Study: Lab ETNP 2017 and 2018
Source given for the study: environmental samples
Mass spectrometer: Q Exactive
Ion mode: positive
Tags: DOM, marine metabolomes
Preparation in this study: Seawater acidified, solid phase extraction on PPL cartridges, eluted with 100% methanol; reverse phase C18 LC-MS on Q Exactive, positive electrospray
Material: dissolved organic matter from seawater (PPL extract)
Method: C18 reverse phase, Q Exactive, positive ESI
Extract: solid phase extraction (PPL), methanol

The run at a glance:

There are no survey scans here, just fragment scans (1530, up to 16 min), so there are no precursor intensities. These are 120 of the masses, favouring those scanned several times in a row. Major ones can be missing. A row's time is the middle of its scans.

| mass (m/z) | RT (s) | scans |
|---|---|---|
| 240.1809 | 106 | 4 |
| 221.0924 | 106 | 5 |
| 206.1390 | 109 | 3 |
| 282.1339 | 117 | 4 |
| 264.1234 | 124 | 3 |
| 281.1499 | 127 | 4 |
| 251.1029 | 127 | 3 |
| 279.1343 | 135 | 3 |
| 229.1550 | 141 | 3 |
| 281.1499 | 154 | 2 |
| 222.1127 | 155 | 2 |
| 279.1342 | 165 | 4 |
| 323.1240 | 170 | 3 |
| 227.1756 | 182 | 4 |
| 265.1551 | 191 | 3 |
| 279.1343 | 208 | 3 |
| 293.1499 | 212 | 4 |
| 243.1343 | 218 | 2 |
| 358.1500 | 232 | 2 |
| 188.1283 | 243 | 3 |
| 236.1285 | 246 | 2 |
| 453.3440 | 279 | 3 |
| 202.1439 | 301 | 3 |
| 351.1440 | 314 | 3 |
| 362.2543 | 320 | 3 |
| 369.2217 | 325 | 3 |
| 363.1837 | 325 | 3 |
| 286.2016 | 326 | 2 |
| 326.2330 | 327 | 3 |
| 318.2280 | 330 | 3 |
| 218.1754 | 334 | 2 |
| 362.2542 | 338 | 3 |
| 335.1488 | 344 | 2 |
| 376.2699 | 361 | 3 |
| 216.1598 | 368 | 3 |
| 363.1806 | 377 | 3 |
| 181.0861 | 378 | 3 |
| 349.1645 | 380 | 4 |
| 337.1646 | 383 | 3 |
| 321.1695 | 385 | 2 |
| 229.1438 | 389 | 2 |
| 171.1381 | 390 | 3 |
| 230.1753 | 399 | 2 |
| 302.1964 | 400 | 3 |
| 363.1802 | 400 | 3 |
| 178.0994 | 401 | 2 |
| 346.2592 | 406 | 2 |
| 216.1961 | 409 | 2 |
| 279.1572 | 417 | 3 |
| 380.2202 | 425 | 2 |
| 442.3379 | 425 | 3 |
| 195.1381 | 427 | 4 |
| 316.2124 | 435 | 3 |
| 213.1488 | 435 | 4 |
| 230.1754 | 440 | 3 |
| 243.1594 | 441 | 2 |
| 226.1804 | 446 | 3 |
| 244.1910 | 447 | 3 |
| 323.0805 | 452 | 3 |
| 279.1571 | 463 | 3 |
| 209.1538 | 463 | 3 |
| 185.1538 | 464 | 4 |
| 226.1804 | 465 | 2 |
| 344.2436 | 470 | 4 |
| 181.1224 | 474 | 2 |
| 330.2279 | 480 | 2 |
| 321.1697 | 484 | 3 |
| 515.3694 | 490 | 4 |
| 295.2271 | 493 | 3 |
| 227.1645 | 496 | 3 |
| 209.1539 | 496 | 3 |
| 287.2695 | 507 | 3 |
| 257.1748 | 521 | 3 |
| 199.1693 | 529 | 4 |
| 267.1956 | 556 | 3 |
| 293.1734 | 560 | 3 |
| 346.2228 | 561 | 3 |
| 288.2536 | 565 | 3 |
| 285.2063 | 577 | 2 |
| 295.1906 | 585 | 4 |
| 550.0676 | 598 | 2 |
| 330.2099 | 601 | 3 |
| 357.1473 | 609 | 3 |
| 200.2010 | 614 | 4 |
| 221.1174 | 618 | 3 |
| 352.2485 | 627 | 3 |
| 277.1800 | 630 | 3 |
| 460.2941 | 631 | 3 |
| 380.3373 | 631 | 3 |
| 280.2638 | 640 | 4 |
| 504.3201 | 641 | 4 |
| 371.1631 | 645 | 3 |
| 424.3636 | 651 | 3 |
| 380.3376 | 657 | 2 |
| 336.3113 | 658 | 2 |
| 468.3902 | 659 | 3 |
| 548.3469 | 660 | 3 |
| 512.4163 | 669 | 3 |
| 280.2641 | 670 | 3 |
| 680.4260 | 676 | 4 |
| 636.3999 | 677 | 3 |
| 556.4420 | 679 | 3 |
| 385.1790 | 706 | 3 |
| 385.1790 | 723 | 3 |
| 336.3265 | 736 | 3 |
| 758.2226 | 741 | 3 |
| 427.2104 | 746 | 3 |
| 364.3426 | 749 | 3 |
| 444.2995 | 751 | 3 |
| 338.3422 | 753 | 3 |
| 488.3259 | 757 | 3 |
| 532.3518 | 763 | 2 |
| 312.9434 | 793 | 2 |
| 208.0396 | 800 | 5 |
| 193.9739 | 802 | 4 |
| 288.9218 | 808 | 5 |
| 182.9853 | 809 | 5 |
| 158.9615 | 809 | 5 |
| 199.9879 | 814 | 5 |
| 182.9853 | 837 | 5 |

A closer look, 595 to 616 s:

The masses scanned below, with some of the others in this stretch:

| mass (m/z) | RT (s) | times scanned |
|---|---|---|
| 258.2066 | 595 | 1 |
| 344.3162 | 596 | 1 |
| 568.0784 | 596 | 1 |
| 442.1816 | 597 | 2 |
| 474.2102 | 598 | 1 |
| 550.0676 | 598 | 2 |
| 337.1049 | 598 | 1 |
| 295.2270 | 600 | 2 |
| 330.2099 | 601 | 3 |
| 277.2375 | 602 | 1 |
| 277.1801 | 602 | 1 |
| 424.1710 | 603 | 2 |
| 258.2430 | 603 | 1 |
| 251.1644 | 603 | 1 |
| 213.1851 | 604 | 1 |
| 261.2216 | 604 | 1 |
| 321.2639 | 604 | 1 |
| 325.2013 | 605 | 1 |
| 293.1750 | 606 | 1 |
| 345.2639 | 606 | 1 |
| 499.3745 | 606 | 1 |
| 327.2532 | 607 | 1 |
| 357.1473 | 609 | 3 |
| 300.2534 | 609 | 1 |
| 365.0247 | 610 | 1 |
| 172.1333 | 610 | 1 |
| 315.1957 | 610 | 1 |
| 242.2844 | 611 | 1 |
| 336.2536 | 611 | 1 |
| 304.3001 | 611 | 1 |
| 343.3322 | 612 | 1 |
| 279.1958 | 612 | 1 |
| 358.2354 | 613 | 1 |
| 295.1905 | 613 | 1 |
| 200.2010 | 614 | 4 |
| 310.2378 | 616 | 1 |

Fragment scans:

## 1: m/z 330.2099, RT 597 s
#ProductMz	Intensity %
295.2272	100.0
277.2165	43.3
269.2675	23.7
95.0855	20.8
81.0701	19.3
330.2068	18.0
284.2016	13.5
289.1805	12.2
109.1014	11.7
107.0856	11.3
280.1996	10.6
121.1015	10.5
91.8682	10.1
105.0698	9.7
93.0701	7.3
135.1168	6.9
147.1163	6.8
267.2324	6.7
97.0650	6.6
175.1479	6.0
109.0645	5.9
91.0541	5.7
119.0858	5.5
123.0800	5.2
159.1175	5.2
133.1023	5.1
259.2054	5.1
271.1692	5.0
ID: Fragments with one fitting formula: 109.1014 C8H13+, 107.0856 C8H11+, 105.0698 C8H9+, 95.0855 C7H11+, 81.0701 C6H9+. No confident formula. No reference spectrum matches.

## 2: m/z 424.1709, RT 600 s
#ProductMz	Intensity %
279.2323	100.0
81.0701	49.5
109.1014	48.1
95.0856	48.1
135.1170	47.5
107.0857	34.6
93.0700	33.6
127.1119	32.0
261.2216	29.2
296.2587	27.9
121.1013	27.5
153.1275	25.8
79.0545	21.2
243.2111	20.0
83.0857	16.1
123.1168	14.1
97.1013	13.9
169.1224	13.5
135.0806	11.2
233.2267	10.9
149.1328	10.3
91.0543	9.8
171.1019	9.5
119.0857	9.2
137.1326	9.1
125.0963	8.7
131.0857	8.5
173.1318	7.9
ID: Fragments with one fitting formula: 135.1170 C10H15+, 109.1014 C8H13+, 107.0857 C8H11+, 95.0856 C7H11+, 81.0701 C6H9+. No confident formula. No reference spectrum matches.

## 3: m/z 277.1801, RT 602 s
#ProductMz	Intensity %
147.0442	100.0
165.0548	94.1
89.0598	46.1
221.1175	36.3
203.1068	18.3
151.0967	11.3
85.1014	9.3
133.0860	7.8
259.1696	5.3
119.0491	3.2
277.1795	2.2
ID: Ion formula C17H25O3+; adduct and structure open.

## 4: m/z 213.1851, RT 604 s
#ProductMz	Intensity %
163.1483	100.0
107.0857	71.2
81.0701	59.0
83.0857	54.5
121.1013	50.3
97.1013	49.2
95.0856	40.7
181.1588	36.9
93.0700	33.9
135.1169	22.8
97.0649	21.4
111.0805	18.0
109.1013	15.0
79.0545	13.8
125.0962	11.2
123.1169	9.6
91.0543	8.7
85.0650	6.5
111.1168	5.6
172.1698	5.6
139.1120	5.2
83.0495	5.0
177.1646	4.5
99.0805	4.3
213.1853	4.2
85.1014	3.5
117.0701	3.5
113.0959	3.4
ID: Level 3: related to the [M+H-H2O]+ ion of 3-hydroxylauric acid, CCCCCCCCCC(O)CC(=O)O, with +CH2 (+14.0157 Da). That gives C13H25O2+. Reads as one more CH2 (methylated form or homolog).

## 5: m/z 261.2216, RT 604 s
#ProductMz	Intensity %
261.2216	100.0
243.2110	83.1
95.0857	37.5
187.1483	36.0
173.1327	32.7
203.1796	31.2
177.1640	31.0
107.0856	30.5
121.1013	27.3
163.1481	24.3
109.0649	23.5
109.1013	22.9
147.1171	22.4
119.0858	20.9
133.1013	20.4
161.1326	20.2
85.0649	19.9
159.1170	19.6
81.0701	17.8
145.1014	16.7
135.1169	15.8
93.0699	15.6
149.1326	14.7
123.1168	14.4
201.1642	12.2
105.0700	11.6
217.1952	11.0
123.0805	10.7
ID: Ion formula C18H29O+; adduct and structure open.

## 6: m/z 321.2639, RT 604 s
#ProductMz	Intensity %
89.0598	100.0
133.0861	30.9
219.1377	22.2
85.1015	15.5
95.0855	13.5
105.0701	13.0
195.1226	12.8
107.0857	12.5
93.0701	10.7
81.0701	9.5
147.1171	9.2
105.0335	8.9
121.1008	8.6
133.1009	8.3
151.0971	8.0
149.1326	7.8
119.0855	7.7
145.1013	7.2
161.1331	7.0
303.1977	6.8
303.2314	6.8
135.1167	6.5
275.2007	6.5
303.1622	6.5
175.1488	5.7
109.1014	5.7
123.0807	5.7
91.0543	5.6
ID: Ion C17H37O5+, likely [M+H]+ of C17H36O5; structure open. Class: Organooxygen compounds.
Ranked candidates for C17H36O5 [M+H]+: 0.19 2-[2-[2-(2-nonoxyethoxy)ethoxy]ethoxy]ethanol, CCCCCCCCCOCCOCCOCCOCCO; 0.81 other

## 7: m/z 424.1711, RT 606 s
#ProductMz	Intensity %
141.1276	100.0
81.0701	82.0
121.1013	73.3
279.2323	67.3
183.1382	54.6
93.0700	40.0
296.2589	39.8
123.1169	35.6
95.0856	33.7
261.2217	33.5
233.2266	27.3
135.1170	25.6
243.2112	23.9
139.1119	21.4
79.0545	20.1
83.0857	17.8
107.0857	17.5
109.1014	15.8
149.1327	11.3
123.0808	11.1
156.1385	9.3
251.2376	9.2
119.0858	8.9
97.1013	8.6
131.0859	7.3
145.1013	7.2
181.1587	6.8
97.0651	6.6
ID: Fragments with one fitting formula: 141.1276 C9H17O+, 123.1169 C9H15+, 95.0856 C7H11+, 93.0700 C7H9+, 81.0701 C6H9+. Candidate ion formulas, none certain: C15H32NNaO9P+ 0.14. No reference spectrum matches.

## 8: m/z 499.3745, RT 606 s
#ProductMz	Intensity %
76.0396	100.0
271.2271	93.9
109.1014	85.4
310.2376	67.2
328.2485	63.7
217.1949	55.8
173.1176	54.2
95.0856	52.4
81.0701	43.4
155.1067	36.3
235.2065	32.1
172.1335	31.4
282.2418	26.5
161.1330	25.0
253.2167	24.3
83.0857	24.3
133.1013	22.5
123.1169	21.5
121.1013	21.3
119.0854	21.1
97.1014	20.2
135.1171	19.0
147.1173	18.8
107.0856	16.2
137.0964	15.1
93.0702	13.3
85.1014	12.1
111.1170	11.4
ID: Ion formula C27H51N2O6+; adduct and structure open.

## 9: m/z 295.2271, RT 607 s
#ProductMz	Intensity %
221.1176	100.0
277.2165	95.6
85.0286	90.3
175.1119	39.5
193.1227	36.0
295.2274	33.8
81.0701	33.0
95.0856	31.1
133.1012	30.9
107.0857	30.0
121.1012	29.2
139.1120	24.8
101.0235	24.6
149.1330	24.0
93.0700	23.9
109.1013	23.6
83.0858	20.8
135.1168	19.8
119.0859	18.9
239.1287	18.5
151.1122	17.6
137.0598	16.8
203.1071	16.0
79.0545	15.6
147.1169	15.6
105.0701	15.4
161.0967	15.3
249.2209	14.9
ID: Mass differences fit H2O to 277.2165, CH2O2 to 249.2209. Ion C18H31O3+, likely [M+H]+ of C18H30O3; structure open. A better scan would help confirm this.

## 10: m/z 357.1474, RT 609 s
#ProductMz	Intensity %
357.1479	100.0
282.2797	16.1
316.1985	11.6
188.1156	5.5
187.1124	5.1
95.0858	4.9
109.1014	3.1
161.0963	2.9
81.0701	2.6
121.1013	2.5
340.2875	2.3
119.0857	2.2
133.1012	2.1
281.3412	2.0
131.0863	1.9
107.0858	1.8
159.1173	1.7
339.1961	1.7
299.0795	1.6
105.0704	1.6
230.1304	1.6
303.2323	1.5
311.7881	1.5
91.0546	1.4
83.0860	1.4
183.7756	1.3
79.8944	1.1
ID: Fragments with one fitting formula: 133.1012 C10H13+, 119.0857 C9H11+, 109.1014 C8H13+, 95.0858 C7H11+, 81.0701 C6H9+. No confident formula. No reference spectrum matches.

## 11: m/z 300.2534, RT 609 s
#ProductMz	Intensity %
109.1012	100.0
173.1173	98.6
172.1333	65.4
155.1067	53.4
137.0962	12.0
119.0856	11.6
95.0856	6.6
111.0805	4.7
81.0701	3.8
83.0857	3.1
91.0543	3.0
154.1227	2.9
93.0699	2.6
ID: Ion formula C17H34NO3+; adduct and structure open.

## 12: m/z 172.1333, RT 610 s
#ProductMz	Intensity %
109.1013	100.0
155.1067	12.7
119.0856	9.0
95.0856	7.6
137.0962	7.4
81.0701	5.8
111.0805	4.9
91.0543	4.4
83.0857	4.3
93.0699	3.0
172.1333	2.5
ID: Ion formula C9H18NO2+; adduct and structure open.

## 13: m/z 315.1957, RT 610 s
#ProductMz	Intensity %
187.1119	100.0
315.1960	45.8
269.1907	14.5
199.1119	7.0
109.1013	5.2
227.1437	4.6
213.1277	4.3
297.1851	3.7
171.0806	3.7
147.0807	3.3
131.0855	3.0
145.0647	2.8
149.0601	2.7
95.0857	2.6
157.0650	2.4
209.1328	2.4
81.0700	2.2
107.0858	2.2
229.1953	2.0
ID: [M+H]+, C20H26O3, O=C1CC2C(C)(C(=O)O)CCCC2(C)c2ccc(C(C)C)cc21, 1,4a-dimethyl-9-oxo-7-propan-2-yl-3,4,10,10a-tetrahydro-2H-phenanthrene-1-carboxylic acid [level 2]. Belongs to Lipids and lipid-like molecules / Prenol lipids.

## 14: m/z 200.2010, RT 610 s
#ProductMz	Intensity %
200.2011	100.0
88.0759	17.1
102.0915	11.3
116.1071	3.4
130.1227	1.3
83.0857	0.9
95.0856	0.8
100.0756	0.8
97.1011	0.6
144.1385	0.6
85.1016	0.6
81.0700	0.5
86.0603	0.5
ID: Ion formula C12H26NO+; adduct and structure open. Class: Fatty Acyls.

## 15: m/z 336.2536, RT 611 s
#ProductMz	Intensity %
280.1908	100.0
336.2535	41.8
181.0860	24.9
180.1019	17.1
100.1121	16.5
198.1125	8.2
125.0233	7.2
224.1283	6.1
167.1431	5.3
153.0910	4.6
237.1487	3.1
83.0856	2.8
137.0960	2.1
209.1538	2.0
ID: Ion C20H34NO3+, likely [M+H]+ of C20H33NO3; structure open.

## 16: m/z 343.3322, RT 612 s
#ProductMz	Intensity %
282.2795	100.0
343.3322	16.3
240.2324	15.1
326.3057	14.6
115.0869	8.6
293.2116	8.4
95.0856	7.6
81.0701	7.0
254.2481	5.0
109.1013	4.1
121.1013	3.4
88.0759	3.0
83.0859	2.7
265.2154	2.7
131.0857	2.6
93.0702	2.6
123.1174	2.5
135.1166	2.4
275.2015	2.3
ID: Ion C20H43N2O2+, likely [M+H]+ of C20H42N2O2; structure open.

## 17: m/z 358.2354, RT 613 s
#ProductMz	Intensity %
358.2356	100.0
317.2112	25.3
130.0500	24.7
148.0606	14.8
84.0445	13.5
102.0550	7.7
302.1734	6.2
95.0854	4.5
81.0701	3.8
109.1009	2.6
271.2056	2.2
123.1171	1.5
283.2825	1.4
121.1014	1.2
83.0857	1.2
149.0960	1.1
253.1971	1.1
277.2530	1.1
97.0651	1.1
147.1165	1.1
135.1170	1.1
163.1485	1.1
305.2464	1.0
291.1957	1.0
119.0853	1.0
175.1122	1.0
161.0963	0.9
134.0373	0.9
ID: Elutes with scan 15, and the two masses fit one molecule, C20H33NO3, as [M+H]+ there and [M+Na]+ here. That would make the ion C20H33NNaO3+.

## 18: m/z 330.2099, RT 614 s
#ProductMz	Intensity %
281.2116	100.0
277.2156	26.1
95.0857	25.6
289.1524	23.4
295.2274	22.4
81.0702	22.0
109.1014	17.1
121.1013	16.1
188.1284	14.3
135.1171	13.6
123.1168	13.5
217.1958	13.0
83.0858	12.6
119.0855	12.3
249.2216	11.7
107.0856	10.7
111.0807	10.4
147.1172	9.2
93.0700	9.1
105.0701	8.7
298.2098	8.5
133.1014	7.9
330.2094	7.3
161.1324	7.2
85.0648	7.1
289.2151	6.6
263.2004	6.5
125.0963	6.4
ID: Best ion formula, uncertain: C17H32NO3S+.

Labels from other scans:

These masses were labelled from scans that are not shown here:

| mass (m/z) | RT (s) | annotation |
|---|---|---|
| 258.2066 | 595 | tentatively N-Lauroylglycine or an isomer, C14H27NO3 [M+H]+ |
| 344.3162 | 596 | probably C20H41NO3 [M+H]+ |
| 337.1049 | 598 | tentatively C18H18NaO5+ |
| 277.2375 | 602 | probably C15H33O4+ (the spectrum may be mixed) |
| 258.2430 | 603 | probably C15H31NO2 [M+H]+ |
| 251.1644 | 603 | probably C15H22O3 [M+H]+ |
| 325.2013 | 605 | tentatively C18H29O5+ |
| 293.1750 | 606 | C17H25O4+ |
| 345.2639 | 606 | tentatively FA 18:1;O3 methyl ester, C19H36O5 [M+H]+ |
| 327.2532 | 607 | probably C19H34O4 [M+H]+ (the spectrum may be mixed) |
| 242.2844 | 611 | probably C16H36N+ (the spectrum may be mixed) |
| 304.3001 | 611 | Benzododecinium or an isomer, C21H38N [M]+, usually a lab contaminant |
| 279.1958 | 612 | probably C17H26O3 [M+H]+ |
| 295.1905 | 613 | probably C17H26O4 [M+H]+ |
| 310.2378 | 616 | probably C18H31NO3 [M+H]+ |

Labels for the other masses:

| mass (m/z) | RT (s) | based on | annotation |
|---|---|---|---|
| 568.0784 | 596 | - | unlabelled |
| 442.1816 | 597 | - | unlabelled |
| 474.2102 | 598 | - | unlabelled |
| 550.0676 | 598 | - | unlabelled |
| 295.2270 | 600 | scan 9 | probably C18H30O3 [M+H]+ |
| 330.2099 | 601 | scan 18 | tentatively C17H32NO3S+ |
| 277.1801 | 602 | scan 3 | C17H25O3+ |
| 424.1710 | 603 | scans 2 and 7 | unlabelled |
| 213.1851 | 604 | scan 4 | C13H25O2+ |
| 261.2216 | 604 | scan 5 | C18H29O+ |
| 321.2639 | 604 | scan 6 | probably C17H36O5 [M+H]+ |
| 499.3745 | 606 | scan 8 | C27H51N2O6+ |
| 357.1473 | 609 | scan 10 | unlabelled |
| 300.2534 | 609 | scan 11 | C17H34NO3+ |
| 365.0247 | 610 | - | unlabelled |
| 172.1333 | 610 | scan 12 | C9H18NO2+ |
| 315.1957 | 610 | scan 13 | putatively 1,4a-dimethyl-9-oxo-7-propan-2-yl-3,4,10,10a-tetrahydro-2H-phenanthrene-1-carboxylic acid, C20H26O3 [M+H]+ |
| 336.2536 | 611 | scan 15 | probably C20H33NO3 [M+H]+ |
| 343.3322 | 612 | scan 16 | probably C20H42N2O2 [M+H]+ |
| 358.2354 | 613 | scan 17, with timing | probably [M+Na]+ of the molecule that gives 336.2536 (C20H33NO3) |
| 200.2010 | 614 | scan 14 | C12H26NO+ |

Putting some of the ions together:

- At 611 s, 2 masses probably come from one molecule, C20H33NO3: 336.2536 [M+H]+ and 358.2354 [M+Na]+.